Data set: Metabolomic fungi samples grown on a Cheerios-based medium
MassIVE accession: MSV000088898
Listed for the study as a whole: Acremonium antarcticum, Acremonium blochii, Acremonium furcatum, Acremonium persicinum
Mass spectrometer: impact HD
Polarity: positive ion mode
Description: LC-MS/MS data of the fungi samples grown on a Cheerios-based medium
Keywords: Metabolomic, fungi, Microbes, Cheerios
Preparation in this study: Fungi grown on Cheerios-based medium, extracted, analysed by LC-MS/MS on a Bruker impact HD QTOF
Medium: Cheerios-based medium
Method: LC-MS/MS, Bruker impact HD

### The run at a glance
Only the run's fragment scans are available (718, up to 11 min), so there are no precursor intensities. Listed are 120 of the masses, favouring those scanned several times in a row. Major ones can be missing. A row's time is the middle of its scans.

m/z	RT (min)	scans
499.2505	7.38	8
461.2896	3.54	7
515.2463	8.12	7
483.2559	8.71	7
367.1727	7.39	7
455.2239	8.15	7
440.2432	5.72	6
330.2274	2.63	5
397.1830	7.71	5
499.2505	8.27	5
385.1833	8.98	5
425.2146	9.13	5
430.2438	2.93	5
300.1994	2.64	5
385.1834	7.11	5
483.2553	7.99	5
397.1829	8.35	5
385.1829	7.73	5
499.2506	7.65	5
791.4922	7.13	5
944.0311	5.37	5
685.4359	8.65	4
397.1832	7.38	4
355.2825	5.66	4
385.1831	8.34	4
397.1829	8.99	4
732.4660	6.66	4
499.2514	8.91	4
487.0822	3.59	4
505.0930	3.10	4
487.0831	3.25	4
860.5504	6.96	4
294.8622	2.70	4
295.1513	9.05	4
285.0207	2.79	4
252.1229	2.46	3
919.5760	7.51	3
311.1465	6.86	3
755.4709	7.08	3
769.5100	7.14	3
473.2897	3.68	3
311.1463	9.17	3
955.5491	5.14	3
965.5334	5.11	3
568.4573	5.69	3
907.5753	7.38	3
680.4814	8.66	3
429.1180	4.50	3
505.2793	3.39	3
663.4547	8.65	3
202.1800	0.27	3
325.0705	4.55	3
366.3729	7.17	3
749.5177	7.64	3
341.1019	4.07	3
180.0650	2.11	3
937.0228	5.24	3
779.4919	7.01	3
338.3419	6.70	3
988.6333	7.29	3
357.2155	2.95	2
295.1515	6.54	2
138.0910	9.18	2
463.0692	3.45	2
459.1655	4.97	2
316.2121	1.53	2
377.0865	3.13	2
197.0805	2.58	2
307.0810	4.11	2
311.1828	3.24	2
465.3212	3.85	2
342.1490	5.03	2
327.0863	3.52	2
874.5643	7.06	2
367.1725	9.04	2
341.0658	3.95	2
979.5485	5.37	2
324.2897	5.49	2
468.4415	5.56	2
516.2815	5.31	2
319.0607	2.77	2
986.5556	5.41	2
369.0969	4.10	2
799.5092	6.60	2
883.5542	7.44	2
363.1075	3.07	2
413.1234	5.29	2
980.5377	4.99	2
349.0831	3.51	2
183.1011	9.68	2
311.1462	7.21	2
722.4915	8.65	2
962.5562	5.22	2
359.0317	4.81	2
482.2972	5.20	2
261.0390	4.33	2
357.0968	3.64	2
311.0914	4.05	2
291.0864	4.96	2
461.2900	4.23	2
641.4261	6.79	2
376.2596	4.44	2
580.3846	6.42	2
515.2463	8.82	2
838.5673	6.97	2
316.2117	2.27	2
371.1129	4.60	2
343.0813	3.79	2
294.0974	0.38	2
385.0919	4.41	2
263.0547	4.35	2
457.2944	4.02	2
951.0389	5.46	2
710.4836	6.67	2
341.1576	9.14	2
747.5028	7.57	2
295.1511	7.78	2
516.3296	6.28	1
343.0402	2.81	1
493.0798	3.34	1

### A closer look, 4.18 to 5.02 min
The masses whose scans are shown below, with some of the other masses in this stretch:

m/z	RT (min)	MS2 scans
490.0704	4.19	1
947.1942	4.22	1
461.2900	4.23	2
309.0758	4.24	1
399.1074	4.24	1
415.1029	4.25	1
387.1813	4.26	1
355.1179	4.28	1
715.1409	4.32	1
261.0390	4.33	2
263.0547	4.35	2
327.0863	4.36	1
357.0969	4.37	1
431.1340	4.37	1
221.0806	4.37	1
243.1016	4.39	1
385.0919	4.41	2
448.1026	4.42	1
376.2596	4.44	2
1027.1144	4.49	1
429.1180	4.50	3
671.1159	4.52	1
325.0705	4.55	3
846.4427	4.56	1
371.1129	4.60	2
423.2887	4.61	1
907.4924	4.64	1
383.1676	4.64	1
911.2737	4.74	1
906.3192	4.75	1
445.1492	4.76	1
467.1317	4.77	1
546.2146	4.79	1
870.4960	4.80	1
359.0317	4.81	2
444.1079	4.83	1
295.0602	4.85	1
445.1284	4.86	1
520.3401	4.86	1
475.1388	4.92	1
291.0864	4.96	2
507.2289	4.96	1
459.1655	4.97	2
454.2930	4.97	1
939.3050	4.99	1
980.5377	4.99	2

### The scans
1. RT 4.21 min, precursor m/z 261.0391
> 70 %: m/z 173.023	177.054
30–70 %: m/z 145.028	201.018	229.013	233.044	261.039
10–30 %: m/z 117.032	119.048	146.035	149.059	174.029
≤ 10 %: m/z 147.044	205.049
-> Tentative composition C13H9O6+.
Peaks:
- 117.032 = C8H5O+
- 145.028 = C9H5O2+
- 146.035 = C9H6O2+•
- 147.044 = C9H7O2+
- 177.054 = C10H9O3+
- 205.049 = C11H9O4+
- 233.044 = C12H9O5+
- 261.039 = precursor

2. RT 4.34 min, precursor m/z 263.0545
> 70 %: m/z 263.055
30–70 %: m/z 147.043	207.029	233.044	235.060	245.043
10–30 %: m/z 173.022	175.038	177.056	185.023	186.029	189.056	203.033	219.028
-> Ion C13H11O6+, likely [M+H]+ of C13H10O6; structure open.
Possible structures for C13H10O6 [M+H]+ (probability):
- 0.13 Methyl 7-Deshydroxypyrogallin-4-Carboxylate, COC(=O)c1cc(O)c(=O)c2c(O)c(O)ccc2c1
- 0.87 not listed
Peaks:
- 147.043 = C9H7O2+
- 175.038 = C10H7O3+
- 203.033 = C11H7O4+
- 219.028 = C11H7O5+
- 233.044 = C12H9O5+
- 235.060 = C12H11O5+
- 245.043 = C13H9O5+
- 263.055 = precursor

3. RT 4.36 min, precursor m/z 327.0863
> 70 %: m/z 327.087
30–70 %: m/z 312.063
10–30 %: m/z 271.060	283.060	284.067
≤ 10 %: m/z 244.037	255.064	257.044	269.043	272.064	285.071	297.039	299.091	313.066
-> [M+H]+ of C18H14O6; a weak lead is Dihydrosterigmatocystin, COc1cc2c(c3oc4cccc(O)c4c(=O)c13)C1CCOC1O2 or something close to it.
Possible structures for C18H14O6 [M+H]+ (probability):
- 0.35 Dihydrosterigmatocystin, COc1cc2c(c3oc4cccc(O)c4c(=O)c13)C1CCOC1O2
- 0.09 COc1cc2c(c3oc4cccc(O)c4c(=O)c13)C1COC(C1)O2
- 0.04 COc1cccc2oc3c4c(cc(O)c3c(=O)c12)OC1OCCC41
- 0.52 not listed
Peaks:
- 255.064 = C15H11O4+
- 257.044 = C14H9O5+
- 269.043 = C15H9O5+
- 271.060 = C15H11O5+
- 283.060 = C16H11O5+
- 284.067 = C16H12O5+•
- 297.039 = C16H9O6+
- 299.091 = C17H15O5+
- 312.063 = C17H12O6+•
- 327.087 = precursor

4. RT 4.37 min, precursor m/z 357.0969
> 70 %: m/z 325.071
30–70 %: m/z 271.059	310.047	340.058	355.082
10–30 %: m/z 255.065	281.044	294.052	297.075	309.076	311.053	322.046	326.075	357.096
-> Ion C19H17O7+, likely [M+H]+ of C19H16O7; structure open.

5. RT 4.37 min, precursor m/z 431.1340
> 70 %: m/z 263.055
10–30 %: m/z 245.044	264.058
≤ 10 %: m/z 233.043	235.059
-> No annotation.

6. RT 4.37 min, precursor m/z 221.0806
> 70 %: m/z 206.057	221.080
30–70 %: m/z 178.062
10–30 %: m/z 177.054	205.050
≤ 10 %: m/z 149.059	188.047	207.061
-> Likely Eugenitin, COc1cc2oc(C)cc(=O)c2c(O)c1C or a close isomer (C12H12O4, [M+H]+).
Possible structures for C12H12O4 [M+H]+ (probability):
- 0.31 Eugenitin, COc1cc2oc(C)cc(=O)c2c(O)c1C
- 0.06 2,6-dimethyl-5-methoxyl-7-hydroxylchromone, COc1c(C)c(O)cc2oc(C)cc(=O)c12
- 0.04 Isoeugenitin, COc1cc(O)c2c(=O)cc(C)oc2c1C
- 0.59 not listed
Peaks:
- 149.059 = C9H9O2+
- 177.054 = C10H9O3+
- 178.062 = C10H10O3+•
- 205.050 = C11H9O4+
- 206.057 = C11H10O4+•
- 221.080 = precursor

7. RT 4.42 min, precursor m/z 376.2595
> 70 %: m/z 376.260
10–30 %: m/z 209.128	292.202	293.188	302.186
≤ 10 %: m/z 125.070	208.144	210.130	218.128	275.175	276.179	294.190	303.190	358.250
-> [M+H]+ of C21H33N3O3, probably CC(C)(C)C(=O)Nc1cc(NC(=O)C(C)(C)C)cc(NC(=O)C(C)(C)C)c1.
Possible structures for C21H33N3O3 [M+H]+ (probability):
- 0.71 CC(C)(C)C(=O)Nc1cc(NC(=O)C(C)(C)C)cc(NC(=O)C(C)(C)C)c1
- 0.29 not listed
Peaks:
- 125.070 = C6H9N2O+
- 208.144 = C11H18N3O+
- 209.128 = C11H17N2O2+
- 218.128 = C12H16N3O+
- 275.175 = C16H23N2O2+ (piece *c1cc(NC(=O)C(C)(C)C)cc(NC(=O)C(C)(C)C)c1)
- 292.202 = C18H28O3+•
- 302.186 = C19H26O3+•
- 376.260 = precursor

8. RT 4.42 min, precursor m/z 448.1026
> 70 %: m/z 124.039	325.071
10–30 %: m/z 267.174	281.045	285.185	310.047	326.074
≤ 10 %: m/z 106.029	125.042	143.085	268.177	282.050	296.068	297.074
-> Formula candidates: C16H22N3O10S+, score 0.13. Low-mass fragments fit 143.085 C11H11+, 124.039 C6H6NO2+.

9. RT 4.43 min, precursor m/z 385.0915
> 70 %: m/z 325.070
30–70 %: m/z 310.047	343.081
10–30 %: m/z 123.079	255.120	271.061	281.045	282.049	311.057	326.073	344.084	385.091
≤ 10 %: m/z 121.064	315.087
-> Ion C20H17O8+, likely [M+H]+ of C20H16O8; structure open.

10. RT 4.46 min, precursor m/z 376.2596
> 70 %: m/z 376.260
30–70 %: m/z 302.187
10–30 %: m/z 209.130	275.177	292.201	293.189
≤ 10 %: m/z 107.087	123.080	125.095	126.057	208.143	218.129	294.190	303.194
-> Tentatively CC(C)(C)C(=O)Nc1cc(NC(=O)C(C)(C)C)cc(NC(=O)C(C)(C)C)c1 (C21H33N3O3, [M+H]+).
Possible structures for C21H33N3O3 [M+H]+ (probability):
- 0.68 CC(C)(C)C(=O)Nc1cc(NC(=O)C(C)(C)C)cc(NC(=O)C(C)(C)C)c1
- 0.32 not listed
Peaks:
- 125.095 = C8H13O+
- 208.143 = C11H18N3O+
- 218.129 = C14H18O2+•
- 292.201 = C16H26N3O2+
- 302.187 = C19H26O3+•
- 376.260 = precursor

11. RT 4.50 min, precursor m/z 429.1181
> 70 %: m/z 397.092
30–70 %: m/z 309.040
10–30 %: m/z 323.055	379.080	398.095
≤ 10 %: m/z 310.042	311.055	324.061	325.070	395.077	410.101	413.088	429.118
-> Tentative composition C22H21O9+.

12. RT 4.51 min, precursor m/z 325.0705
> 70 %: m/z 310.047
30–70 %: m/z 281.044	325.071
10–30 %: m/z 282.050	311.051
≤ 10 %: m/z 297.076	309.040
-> Putatively Sterigmatocystin (C18H12O6, [M+H]+): COc1cc2c(c3oc4cccc(O)c4c(=O)c13)C1C=COC1O2.
Peaks:
- 281.044 = C16H9O5+
- 325.071 = precursor

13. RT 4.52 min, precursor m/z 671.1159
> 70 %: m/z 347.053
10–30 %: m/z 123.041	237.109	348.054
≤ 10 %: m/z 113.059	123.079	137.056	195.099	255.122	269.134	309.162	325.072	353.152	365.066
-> Elutes with scan 12, and together they fit one molecule, C18H12O6, as [M+H]+ there and [2M+Na]+ here. [2M+Na]+ of C18H12O6, probably Sterigmatocystin, COc1cc2c(c3oc4cccc(O)c4c(=O)c13)C1C=COC1O2. Another ion of the same compound would help confirm this.
Peaks:
- 113.059 = C6H9O2+
- 347.053 = C20H11O6+

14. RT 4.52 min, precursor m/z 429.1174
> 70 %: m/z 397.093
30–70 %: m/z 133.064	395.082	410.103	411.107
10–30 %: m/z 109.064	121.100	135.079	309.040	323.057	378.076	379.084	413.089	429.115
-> Low-mass fragments fit 109.064 C7H9O+.

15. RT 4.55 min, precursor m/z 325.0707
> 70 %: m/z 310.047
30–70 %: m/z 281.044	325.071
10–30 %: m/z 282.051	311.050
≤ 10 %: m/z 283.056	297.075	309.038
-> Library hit: Sterigmatocystin; C18H12O6; [M+H]+; COc1cc2c(c3oc4cccc(O)c4c(=O)c13)C1C=COC1O2.
Peaks:
- 281.044 = C16H9O5+
- 282.051 = C16H10O5+•
- 297.075 = C17H13O5+
- 309.038 = C17H9O6+
- 310.047 = C17H10O6+•
- 325.071 = precursor

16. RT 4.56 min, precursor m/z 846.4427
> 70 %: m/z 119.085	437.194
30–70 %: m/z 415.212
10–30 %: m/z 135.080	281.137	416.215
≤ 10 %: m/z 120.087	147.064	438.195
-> Low-mass fragments fit 135.080 C9H11O+, 119.085 C9H11+.

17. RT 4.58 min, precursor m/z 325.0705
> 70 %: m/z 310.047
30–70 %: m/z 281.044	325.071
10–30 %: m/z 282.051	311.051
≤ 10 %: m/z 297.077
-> Sterigmatocystin, C18H12O6, [M+H]+, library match (level 2). SMILES COc1cc2c(c3oc4cccc(O)c4c(=O)c13)C1C=COC1O2.
Peaks:
- 281.044 = C16H9O5+
- 282.051 = C16H10O5+•
- 325.071 = precursor

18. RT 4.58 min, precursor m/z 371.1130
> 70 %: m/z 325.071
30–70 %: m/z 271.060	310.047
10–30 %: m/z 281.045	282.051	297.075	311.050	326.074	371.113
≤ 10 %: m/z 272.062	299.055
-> Precursor loses C2H6O to 325.071.

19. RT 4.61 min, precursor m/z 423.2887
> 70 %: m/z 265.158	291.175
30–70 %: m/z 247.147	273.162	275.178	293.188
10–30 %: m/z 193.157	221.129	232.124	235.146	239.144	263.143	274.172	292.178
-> No confident match or formula.

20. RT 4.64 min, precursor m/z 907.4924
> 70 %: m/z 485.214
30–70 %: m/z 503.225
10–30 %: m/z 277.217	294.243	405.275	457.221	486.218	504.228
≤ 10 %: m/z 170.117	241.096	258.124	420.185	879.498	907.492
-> [M+H]+ of C46H66N8O11; a weak lead is Aselacin C, CCCCCC=CC=CC(=O)CCCCCCCC(=O)NC(CCC(N)=O)C(=O)NC1C(=O)NCCC(=O)NC(Cc2c[nH]c3ccccc23)C(=O)NC(CO)C(=O)NCC(=O)OC1C or something close to it. Class: Peptidomimetics.
Peaks:
- 170.117 = C9H16NO2+
- 241.096 = C14H13N2O2+
- 258.124 = C14H16N3O2+
- 405.275 = C24H33N6+
- 485.214 = C27H33O8+
- 907.492 = precursor

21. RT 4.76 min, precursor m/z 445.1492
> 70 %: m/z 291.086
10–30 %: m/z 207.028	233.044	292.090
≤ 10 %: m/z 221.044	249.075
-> Tentative composition C23H25O9+.

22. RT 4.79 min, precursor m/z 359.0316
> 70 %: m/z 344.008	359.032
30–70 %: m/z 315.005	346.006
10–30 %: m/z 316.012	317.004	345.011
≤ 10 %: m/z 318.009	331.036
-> Ion C18H12ClO6+, likely [M+H]+ of C18H11ClO6; structure open.

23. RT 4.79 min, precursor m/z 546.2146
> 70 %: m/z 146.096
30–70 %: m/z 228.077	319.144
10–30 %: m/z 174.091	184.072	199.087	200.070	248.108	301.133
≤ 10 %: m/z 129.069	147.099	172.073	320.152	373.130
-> Low-mass fragments fit 146.096 C10H12N+, 129.069 C10H9+.

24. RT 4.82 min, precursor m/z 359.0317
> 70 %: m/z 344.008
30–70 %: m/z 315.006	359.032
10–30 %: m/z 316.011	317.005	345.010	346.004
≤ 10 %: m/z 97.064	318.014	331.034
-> Ion C18H12ClO6+, likely [M+H]+ of C18H11ClO6; structure open.
Peaks:
- 344.008 = C17H9ClO6+•
- 359.032 = precursor

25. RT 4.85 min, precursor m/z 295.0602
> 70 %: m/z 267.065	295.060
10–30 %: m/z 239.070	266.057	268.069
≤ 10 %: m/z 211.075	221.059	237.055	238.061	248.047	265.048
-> Ion C17H11O5+, likely [M+H]+ of C17H10O5; structure open.
Possible structures for C17H10O5 [M+H]+ (probability):
- 0.12 O=c1c2c(O)cccc2oc2ccc3c(c12)OC1OC=CC31 (in silico)
- 0.88 not listed
Peaks:
- 211.075 = C14H11O2+
- 221.059 = C15H9O2+
- 237.055 = C15H9O3+
- 239.070 = C15H11O3+
- 265.048 = C16H9O4+
- 267.065 = C16H11O4+
- 295.060 = precursor

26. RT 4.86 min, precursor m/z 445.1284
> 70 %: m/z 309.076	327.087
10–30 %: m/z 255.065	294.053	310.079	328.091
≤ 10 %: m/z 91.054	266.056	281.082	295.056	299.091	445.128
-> Low-mass fragments fit 91.054 C7H7+.

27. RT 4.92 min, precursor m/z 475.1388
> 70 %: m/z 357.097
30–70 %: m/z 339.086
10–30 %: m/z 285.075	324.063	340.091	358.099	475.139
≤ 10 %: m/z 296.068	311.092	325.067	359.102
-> Tentative composition C27H23O8+.

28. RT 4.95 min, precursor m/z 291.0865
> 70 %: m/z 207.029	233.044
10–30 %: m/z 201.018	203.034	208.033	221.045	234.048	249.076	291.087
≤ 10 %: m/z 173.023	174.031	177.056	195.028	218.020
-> Ion C15H15O6+, likely [M+H]+ of C15H14O6; structure open.
Peaks:
- 195.028 = C9H7O5+
- 203.034 = C11H7O4+
- 207.029 = C10H7O5+
- 221.045 = C11H9O5+
- 233.044 = C12H9O5+
- 291.087 = precursor

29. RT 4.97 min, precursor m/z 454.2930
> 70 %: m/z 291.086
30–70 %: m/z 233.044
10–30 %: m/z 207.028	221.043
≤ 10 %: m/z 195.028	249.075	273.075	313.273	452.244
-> The ion is C21H45NO7P+. This scan alone may not settle the call. Much of the strong signal is not assigned to this ion.

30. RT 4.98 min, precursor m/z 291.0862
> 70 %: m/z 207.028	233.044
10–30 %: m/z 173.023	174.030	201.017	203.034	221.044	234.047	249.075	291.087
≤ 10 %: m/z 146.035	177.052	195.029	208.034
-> The ion is C15H15O6+.
Peaks:
- 174.030 = C10H6O3+•
- 195.029 = C9H7O5+
- 203.034 = C11H7O4+
- 207.028 = C10H7O5+
- 221.044 = C11H9O5+
- 233.044 = C12H9O5+
- 249.075 = C13H13O5+
- 291.087 = precursor

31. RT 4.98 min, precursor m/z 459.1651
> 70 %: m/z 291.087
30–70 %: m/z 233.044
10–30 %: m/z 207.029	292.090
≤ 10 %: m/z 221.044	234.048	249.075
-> Not annotated.

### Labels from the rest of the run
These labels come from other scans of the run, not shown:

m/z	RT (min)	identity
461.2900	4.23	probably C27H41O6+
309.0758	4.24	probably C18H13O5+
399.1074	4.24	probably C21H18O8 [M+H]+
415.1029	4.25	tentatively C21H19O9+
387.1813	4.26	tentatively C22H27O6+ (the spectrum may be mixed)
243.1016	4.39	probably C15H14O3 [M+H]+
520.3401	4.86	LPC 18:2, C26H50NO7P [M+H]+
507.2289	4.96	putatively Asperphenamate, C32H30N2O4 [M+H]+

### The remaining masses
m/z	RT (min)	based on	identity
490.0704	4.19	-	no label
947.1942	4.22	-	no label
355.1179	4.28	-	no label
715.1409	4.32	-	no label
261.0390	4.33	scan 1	tentatively C13H9O6+
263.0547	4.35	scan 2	probably C13H10O6 [M+H]+
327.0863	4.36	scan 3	tentatively Dihydrosterigmatocystin or an isomer, C18H14O6 [M+H]+
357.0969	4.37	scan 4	probably C19H16O7 [M+H]+
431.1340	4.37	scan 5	no label
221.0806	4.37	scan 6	likely Eugenitin or an isomer, C12H12O4 [M+H]+
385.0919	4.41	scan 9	probably C20H16O8 [M+H]+
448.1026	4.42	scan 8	no label
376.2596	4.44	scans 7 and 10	likely CC(C)(C)C(=O)Nc1cc(NC(=O)C(C)(C)C)cc(NC(=O)C(C)(C)C)c1, C21H33N3O3 [M+H]+, usually a lab contaminant
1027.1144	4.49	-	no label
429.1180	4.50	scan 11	tentatively C22H21O9+
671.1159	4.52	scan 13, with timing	probably [2M+Na]+ of the molecule that gives 325.0705 (putatively Sterigmatocystin)
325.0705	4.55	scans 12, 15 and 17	putatively Sterigmatocystin, C18H12O6 [M+H]+
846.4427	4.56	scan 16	no label
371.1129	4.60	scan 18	no label
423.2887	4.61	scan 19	no label
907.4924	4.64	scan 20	tentatively Aselacin C or an isomer, C46H66N8O11 [M+H]+
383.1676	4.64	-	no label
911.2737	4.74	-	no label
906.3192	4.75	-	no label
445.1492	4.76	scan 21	tentatively C23H25O9+
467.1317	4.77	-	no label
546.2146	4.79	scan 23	no label
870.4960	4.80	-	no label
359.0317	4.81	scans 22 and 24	probably C18H11ClO6 [M+H]+
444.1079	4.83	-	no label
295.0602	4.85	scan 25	probably C17H10O5 [M+H]+
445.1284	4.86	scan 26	no label
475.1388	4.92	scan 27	tentatively C27H23O8+
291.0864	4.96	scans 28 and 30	probably C15H14O6 [M+H]+
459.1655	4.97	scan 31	no label
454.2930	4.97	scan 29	probably C21H45NO7P+ (the spectrum may be mixed)
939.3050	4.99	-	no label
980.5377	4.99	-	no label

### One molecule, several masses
- At 4.55 min, 2 masses probably come from one molecule, putatively Sterigmatocystin (C18H12O6): 325.0705 [M+H]+ and 671.1159 [2M+Na]+.